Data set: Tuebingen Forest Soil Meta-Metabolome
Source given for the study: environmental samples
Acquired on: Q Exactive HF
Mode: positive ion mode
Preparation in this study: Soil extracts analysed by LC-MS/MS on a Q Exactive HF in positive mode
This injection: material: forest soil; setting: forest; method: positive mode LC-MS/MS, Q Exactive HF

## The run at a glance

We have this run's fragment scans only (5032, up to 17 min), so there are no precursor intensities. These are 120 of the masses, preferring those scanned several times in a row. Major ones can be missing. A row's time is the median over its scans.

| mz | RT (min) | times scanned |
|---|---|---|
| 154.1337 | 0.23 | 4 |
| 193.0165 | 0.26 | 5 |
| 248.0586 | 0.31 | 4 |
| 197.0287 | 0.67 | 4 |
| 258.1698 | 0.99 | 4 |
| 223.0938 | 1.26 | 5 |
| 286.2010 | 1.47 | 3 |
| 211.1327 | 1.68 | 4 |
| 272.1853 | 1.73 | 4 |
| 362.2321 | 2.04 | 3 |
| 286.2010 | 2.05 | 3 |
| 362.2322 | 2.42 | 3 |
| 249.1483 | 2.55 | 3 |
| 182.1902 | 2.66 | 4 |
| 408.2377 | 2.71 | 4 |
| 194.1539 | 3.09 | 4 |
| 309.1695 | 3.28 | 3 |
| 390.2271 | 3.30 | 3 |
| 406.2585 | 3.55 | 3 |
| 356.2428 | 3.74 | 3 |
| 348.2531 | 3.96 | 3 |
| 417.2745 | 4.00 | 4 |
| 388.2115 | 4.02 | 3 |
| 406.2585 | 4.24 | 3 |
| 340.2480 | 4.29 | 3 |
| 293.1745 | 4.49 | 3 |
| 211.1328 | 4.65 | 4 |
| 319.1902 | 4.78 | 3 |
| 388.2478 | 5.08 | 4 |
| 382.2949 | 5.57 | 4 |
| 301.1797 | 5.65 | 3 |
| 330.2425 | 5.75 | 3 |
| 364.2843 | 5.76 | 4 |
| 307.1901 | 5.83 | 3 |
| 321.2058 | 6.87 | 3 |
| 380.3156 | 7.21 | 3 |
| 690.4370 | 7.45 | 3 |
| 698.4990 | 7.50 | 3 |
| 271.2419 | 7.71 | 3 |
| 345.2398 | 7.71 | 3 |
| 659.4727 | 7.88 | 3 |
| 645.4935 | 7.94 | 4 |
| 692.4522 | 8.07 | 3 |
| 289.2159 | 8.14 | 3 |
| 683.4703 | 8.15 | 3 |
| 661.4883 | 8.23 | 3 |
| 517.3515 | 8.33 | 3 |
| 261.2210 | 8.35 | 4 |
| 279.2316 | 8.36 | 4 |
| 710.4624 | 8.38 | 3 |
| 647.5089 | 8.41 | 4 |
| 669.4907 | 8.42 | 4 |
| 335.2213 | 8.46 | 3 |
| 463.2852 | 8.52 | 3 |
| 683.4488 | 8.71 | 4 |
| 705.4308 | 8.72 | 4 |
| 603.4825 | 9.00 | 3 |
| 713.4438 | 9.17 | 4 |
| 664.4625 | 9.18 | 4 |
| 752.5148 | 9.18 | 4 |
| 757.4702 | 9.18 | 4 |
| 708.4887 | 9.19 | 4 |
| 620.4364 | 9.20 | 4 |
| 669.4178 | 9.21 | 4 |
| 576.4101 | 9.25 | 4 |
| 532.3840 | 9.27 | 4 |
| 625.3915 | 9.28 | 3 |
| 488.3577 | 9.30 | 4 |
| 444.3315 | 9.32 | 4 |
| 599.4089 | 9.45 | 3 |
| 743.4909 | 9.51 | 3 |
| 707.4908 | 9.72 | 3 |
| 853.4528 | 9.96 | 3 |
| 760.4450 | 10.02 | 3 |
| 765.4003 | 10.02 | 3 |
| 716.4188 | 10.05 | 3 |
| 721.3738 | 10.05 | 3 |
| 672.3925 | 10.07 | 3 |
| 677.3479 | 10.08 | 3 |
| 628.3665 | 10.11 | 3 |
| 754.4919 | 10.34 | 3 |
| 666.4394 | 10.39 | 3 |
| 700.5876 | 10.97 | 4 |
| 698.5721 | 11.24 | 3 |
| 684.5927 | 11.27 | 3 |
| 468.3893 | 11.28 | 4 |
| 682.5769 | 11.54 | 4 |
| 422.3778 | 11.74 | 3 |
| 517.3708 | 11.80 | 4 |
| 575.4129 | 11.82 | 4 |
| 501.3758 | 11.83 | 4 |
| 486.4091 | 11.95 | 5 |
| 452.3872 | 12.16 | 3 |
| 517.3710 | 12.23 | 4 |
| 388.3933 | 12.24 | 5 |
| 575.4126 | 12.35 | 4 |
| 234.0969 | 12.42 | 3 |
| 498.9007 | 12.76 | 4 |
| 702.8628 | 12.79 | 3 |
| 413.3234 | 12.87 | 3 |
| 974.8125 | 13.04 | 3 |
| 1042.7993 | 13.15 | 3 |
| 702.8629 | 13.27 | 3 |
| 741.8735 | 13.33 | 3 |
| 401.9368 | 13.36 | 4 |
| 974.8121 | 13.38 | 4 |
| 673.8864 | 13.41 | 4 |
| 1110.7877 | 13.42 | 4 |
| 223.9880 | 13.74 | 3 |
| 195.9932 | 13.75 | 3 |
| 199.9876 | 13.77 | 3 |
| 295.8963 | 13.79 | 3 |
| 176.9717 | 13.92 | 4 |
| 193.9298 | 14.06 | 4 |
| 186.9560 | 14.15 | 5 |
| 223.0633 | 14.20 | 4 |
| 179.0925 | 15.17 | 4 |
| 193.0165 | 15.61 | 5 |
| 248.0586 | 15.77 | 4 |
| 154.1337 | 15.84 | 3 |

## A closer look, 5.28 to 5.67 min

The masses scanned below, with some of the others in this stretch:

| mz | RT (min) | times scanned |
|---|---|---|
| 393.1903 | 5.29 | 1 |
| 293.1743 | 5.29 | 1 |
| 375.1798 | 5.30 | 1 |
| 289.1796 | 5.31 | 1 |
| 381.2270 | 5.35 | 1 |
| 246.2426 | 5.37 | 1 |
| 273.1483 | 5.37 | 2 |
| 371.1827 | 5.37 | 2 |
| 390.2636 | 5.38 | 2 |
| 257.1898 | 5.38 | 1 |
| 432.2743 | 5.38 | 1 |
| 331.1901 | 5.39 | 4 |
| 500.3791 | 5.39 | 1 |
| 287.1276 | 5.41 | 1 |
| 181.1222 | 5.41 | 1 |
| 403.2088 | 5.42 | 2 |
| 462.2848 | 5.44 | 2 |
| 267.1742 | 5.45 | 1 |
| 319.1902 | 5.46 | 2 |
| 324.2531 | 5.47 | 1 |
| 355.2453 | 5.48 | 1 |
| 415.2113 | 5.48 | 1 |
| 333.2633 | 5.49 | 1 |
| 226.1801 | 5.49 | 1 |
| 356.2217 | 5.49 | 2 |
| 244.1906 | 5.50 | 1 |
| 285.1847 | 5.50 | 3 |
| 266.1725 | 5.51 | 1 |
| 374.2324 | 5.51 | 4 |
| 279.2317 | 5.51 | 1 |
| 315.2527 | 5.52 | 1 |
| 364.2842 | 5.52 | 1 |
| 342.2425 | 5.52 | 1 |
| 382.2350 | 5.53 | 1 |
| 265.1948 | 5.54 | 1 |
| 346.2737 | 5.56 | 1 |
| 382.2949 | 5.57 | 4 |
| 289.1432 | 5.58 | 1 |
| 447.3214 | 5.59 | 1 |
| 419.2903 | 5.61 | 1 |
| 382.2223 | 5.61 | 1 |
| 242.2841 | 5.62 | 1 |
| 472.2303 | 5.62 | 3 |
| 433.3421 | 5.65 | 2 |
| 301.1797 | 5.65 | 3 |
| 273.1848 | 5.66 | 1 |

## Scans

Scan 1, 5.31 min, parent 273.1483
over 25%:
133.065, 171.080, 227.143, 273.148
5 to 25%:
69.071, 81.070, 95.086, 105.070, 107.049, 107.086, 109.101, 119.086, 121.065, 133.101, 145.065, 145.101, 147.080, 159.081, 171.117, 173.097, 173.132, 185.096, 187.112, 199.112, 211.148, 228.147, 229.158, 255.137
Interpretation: Ion formula C17H21O3+; adduct and structure open. (p = 1.00).
Fragment ions: 69.071: C5H9+; 81.070: C6H9+; 95.086: C7H11+; 105.070: C8H9+; 107.049: C7H7O+; 107.086: C8H11+; 109.101: C8H13+; 119.086: C9H11+; 121.065: C8H9O+; 133.065: C9H9O+; 145.065: C10H9O+; 159.081: C11H11O+; 171.080: C12H11O+; 173.097: C12H13O+; 185.096: C13H13O+; 187.112: C13H15O+; 199.112: C14H15O+; 211.148: C16H19+; 227.143: C16H19O+; 229.158: C16H21O+; 255.137: C17H19O2+; 273.148: precursor

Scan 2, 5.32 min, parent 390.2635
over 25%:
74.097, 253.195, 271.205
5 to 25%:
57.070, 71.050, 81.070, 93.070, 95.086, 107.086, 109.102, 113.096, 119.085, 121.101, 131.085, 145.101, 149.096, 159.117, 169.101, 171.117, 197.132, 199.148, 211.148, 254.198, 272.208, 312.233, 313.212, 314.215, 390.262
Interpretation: Ion formula C23H36NO4+; adduct and structure open. (p = 1.00).
Fragment ions: 57.070: C4H9+; 71.050: C4H7O+; 74.097: C4H12N+; 81.070: C6H9+; 93.070: C7H9+; 95.086: C7H11+; 107.086: C8H11+; 109.102: C8H13+; 113.096: C7H13O+; 119.085: C9H11+; 169.101: C13H13+; 197.132: C15H17+; 199.148: C15H19+; 211.148: C16H19+; 253.195: C19H25+; 271.205: C19H27O+; 312.233: C21H30NO+; 390.262: precursor

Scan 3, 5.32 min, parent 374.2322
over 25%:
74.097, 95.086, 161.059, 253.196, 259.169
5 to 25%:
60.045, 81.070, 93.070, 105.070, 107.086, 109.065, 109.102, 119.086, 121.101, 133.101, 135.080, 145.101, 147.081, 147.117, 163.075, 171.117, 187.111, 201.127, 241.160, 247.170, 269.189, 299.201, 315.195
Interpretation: Ion formula C22H32NO4+; adduct and structure open. (p = 0.94).
Fragment ions: 60.045: C2H6NO+; 74.097: C4H12N+; 81.070: C6H9+; 93.070: C7H9+; 95.086: C7H11+; 105.070: C8H9+; 107.086: C8H11+; 109.065: C7H9O+; 109.102: C8H13+; 119.086: C9H11+; 135.080: C9H11O+; 161.059: C10H9O2+; 163.075: C10H11O2+; 187.111: C13H15O+; 201.127: C14H17O+; 241.160: C17H21O+; 247.170: C16H23O2+; 253.196: C19H25+; 259.169: C17H23O2+; 269.189: C19H25O+; 299.201: C20H27O2+

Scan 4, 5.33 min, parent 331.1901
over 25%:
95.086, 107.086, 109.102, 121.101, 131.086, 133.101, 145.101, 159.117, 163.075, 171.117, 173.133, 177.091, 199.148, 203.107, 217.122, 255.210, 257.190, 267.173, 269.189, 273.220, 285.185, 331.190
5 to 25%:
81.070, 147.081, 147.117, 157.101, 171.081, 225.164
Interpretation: Ion formula C20H27O4+; adduct and structure open. (p = 0.99).
Fragment ions: 81.070: C6H9+; 95.086: C7H11+; 107.086: C8H11+; 109.102: C8H13+; 163.075: C10H11O2+; 171.081: C12H11O+; 177.091: C11H13O2+; 199.148: C15H19+; 203.107: C13H15O2+; 217.122: C14H17O2+; 225.164: C17H21+; 257.190: C18H25O+; 285.185: C19H25O2+; 331.190: precursor

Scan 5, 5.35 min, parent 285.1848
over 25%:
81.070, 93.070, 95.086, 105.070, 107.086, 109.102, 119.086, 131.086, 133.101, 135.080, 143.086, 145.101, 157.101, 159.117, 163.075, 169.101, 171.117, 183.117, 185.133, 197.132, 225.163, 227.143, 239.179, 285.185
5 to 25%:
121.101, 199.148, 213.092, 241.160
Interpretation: Ion formula C19H25O2+; adduct and structure open. (p = 1.00).
Fragment ions: 81.070: C6H9+; 93.070: C7H9+; 95.086: C7H11+; 105.070: C8H9+; 107.086: C8H11+; 109.102: C8H13+; 119.086: C9H11+; 135.080: C9H11O+; 143.086: C11H11+; 163.075: C10H11O2+; 169.101: C13H13+; 183.117: C14H15+; 185.133: C14H17+; 197.132: C15H17+; 199.148: C15H19+; 213.092: C14H13O2+; 225.163: C17H21+; 227.143: C16H19O+; 239.179: C18H23+; 241.160: C17H21O+; 285.185: precursor

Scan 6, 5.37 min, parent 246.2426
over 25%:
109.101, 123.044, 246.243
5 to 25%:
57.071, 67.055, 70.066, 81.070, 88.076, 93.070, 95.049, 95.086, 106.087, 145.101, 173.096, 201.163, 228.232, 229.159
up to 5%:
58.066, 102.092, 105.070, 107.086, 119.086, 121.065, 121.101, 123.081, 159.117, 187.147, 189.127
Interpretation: Ion formula C14H32NO2+; adduct and structure open. (p = 0.99).
Fragment ions: 57.071: C4H9+; 67.055: C5H7+; 81.070: C6H9+; 93.070: C7H9+; 95.086: C7H11+; 107.086: C8H11+; 109.101: C8H13+; 228.232: C14H30NO+; 246.243: precursor

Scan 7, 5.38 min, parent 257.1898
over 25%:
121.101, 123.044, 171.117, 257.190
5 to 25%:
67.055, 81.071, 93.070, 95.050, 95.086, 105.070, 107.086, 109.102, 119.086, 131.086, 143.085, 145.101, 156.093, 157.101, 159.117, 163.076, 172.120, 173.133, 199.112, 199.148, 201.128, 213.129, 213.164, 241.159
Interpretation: Best ion formula, uncertain: C18H25O+. (p = 0.80).
Fragment ions: 67.055: C5H7+; 81.071: C6H9+; 93.070: C7H9+; 95.050: C6H7O+; 95.086: C7H11+; 105.070: C8H9+; 107.086: C8H11+; 109.102: C8H13+; 119.086: C9H11+; 143.085: C11H11+; 199.112: C14H15O+; 199.148: C15H19+; 201.128: C14H17O+; 213.129: C15H17O+; 213.164: C16H21+; 241.159: C17H21O+; 257.190: precursor

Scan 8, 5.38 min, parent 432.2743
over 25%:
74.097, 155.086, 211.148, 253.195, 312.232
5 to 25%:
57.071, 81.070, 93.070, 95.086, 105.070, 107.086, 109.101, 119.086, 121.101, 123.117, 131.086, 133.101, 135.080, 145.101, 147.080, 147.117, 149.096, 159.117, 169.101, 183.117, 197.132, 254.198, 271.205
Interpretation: C25H38NO5+; most likely C25H37NO5 as [M+H]+. No structure assigned. (p = 0.89).
Fragment ions: 57.071: C4H9+; 74.097: C4H12N+; 81.070: C6H9+; 93.070: C7H9+; 95.086: C7H11+; 105.070: C8H9+; 107.086: C8H11+; 109.101: C8H13+; 119.086: C9H11+; 135.080: C9H11O+; 155.086: C12H11+; 169.101: C13H13+; 183.117: C14H15+; 197.132: C15H17+; 211.148: C16H19+; 253.195: C19H25+; 312.232: C21H30NO+

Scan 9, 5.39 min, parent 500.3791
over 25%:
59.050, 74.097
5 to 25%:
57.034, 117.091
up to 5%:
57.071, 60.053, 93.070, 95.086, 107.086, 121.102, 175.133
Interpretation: Ion formula C24H54NO9+; adduct and structure open. (p = 0.97).
Fragment ions: 57.034: C3H5O+; 59.050: C3H7O+; 93.070: C7H9+; 117.091: C6H13O2+; 175.133: C9H19O3+

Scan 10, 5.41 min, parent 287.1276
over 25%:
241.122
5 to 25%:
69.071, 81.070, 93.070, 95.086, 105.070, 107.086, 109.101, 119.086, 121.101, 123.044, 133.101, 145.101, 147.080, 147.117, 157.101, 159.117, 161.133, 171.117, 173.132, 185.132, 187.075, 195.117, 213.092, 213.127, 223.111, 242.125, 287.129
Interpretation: C17H19O4+; most likely C17H18O4 as [M+H]+. No structure assigned. (p = 0.81).
Fragment ions: 69.071: C5H9+; 81.070: C6H9+; 93.070: C7H9+; 95.086: C7H11+; 105.070: C8H9+; 107.086: C8H11+; 109.101: C8H13+; 119.086: C9H11+; 123.044: C7H7O2+; 185.132: C14H17+; 187.075: C12H11O2+; 195.117: C15H15+; 213.092: C14H13O2+; 213.127: C15H17O+; 223.111: C16H15O+; 241.122: C16H17O2+; 287.129: precursor

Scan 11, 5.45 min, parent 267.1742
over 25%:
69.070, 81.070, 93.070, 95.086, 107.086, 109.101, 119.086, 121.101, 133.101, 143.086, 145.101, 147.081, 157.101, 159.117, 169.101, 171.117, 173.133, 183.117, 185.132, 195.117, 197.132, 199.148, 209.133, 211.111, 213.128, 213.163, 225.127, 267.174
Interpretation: Best ion formula, uncertain: C19H23O+. (p = 0.76).
Fragment ions: 69.070: C5H9+; 81.070: C6H9+; 93.070: C7H9+; 95.086: C7H11+; 107.086: C8H11+; 109.101: C8H13+; 119.086: C9H11+; 143.086: C11H11+; 169.101: C13H13+; 183.117: C14H15+; 185.132: C14H17+; 195.117: C15H15+; 197.132: C15H17+; 199.148: C15H19+; 209.133: C16H17+; 211.111: C15H15O+; 213.128: C15H17O+; 213.163: C16H21+; 225.127: C16H17O+; 267.174: precursor

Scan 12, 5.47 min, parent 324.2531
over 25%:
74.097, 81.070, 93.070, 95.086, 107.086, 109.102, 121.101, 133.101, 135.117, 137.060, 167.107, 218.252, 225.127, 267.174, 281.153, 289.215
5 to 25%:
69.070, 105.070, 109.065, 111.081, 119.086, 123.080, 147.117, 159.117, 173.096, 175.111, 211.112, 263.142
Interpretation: Ion formula C19H34NO3+; adduct and structure open. (p = 0.90).
Fragment ions: 69.070: C5H9+; 74.097: C4H12N+; 81.070: C6H9+; 93.070: C7H9+; 95.086: C7H11+; 105.070: C8H9+; 107.086: C8H11+; 109.065: C7H9O+; 109.102: C8H13+; 111.081: C7H11O+; 119.086: C9H11+; 123.080: C8H11O+; 137.060: C8H9O2+; 167.107: C10H15O2+; 173.096: C12H13O+; 175.111: C12H15O+

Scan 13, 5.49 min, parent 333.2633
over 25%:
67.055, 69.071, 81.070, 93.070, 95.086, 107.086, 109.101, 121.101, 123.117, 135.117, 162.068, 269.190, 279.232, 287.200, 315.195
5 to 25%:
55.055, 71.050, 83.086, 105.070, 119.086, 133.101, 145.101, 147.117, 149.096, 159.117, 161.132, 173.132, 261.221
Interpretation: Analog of FA 18:1;O2; mass difference +18.0106, +H2O. That gives C18H37O5+. Treat the relationship as a lead only.
Fragment ions: 55.055: C4H7+; 67.055: C5H7+; 69.071: C5H9+; 71.050: C4H7O+; 81.070: C6H9+; 83.086: C6H11+; 93.070: C7H9+; 95.086: C7H11+; 105.070: C8H9+; 107.086: C8H11+; 109.101: C8H13+; 119.086: C9H11+; 279.232: C18H31O2+

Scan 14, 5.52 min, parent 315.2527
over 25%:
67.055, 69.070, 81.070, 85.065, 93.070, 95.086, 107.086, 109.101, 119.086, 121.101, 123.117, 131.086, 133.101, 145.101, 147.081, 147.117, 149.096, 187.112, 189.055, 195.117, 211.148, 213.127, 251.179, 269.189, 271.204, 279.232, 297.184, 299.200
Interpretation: Ion formula C18H35O4+; adduct and structure open. (p = 0.96).
Fragment ions: 67.055: C5H7+; 69.070: C5H9+; 81.070: C6H9+; 85.065: C5H9O+; 93.070: C7H9+; 95.086: C7H11+; 107.086: C8H11+; 109.101: C8H13+; 119.086: C9H11+; 279.232: C18H31O2+

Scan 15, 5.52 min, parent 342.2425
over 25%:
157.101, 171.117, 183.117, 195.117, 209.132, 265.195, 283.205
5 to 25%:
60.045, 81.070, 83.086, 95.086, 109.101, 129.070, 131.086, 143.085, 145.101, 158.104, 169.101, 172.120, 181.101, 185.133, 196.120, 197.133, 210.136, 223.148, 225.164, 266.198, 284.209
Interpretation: Ion formula C22H32NO2+; adduct and structure open. (p = 0.99).
Fragment ions: 60.045: C2H6NO+; 81.070: C6H9+; 83.086: C6H11+; 95.086: C7H11+; 109.101: C8H13+; 129.070: C10H9+; 143.085: C11H11+; 169.101: C13H13+; 181.101: C14H13+; 183.117: C14H15+; 185.133: C14H17+; 195.117: C15H15+; 197.133: C15H17+; 209.132: C16H17+; 223.148: C17H19+; 225.164: C17H21+; 265.195: C20H25+; 283.205: C20H27O+

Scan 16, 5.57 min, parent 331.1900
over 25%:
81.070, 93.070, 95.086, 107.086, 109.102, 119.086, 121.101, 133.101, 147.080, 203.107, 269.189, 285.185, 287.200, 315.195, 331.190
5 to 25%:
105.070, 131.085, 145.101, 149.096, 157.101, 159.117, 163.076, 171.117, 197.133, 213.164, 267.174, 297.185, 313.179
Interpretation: Ion formula C20H27O4+; adduct and structure open. (p = 0.99).
Fragment ions: 81.070: C6H9+; 93.070: C7H9+; 95.086: C7H11+; 105.070: C8H9+; 107.086: C8H11+; 109.102: C8H13+; 119.086: C9H11+; 163.076: C10H11O2+; 197.133: C15H17+; 203.107: C13H15O2+; 213.164: C16H21+; 267.174: C19H23O+; 285.185: C19H25O2+; 313.179: C20H25O3+; 331.190: precursor

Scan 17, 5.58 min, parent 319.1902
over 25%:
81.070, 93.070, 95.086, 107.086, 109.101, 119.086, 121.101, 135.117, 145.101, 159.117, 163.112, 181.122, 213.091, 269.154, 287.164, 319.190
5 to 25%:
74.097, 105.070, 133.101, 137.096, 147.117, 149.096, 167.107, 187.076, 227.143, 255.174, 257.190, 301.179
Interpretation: C19H27O4+; most likely C19H26O4 as [M+H]+. No structure assigned. (p = 0.88).
Fragment ions: 81.070: C6H9+; 93.070: C7H9+; 95.086: C7H11+; 105.070: C8H9+; 107.086: C8H11+; 109.101: C8H13+; 119.086: C9H11+; 137.096: C9H13O+; 163.112: C11H15O+; 167.107: C10H15O2+; 181.122: C11H17O2+; 187.076: C12H11O2+; 227.143: C16H19O+; 255.174: C18H23O+; 257.190: C18H25O+; 269.154: C18H21O2+; 287.164: C18H23O3+; 301.179: C19H25O3+; 319.190: precursor

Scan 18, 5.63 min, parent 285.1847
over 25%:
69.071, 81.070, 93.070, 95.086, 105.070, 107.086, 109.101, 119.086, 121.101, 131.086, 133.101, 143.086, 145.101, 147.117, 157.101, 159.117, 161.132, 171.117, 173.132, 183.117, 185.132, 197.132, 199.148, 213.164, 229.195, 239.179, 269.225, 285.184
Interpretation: Ion formula C19H25O2+; adduct and structure open. (p = 1.00).
Fragment ions: 69.071: C5H9+; 81.070: C6H9+; 93.070: C7H9+; 95.086: C7H11+; 105.070: C8H9+; 107.086: C8H11+; 109.101: C8H13+; 119.086: C9H11+; 143.086: C11H11+; 161.132: C12H17+; 183.117: C14H15+; 185.132: C14H17+; 197.132: C15H17+; 199.148: C15H19+; 213.164: C16H21+; 229.195: C17H25+; 239.179: C18H23+; 285.184: precursor

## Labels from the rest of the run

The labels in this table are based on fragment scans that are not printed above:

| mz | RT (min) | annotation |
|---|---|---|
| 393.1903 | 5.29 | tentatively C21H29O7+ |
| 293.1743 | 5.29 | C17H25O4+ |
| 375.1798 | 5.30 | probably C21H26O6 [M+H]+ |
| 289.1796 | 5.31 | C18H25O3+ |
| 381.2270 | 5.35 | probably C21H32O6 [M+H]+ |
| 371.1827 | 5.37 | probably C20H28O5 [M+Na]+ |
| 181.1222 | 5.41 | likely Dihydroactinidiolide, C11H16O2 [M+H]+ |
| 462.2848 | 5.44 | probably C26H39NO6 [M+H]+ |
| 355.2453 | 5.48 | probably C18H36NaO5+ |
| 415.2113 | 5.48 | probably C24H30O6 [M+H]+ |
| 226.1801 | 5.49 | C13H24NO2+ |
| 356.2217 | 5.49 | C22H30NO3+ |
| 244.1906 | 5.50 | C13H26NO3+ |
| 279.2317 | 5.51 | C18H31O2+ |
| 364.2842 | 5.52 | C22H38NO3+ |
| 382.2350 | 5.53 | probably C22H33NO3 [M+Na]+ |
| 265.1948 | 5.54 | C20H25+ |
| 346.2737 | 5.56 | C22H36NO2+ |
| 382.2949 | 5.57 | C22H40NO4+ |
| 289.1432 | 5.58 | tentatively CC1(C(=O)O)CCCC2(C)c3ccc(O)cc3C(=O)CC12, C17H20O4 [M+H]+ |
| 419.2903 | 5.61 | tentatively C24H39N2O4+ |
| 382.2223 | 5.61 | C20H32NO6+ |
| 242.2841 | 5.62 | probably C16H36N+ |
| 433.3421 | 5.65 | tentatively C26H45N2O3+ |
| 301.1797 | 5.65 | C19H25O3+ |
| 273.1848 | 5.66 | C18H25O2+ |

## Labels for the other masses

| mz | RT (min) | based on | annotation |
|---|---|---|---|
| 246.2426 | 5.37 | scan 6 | C14H32NO2+ |
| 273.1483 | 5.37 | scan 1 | C17H21O3+ |
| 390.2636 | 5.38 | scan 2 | C23H36NO4+ |
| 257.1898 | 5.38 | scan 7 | tentatively C18H25O+ |
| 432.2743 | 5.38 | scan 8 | probably C25H37NO5 [M+H]+ |
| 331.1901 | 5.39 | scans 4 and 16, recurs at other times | C20H27O4+ (perhaps background, or a peak's tail) |
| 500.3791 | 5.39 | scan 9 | C24H54NO9+ |
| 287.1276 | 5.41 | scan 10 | probably C17H18O4 [M+H]+ |
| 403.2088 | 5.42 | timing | probably [M+Na]+ of the molecule that gives 381.2270 (C21H32O6) |
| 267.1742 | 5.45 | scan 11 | tentatively C19H23O+ |
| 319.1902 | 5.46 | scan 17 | probably C19H26O4 [M+H]+ |
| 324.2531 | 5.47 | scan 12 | C19H34NO3+ |
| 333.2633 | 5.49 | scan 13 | C18H37O5+ |
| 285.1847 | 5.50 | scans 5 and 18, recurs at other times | C19H25O2+ (perhaps background, or a peak's tail) |
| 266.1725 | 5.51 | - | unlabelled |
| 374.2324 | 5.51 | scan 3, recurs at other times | C22H32NO4+ (perhaps background, or a peak's tail) |
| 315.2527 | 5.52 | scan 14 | C18H35O4+ |
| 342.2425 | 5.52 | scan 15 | C22H32NO2+ |
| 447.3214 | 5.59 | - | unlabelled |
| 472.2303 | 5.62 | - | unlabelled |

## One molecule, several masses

- At 5.35 min, 2 masses probably come from one molecule, C21H32O6: 381.2270 [M+H]+ and 403.2088 [M+Na]+.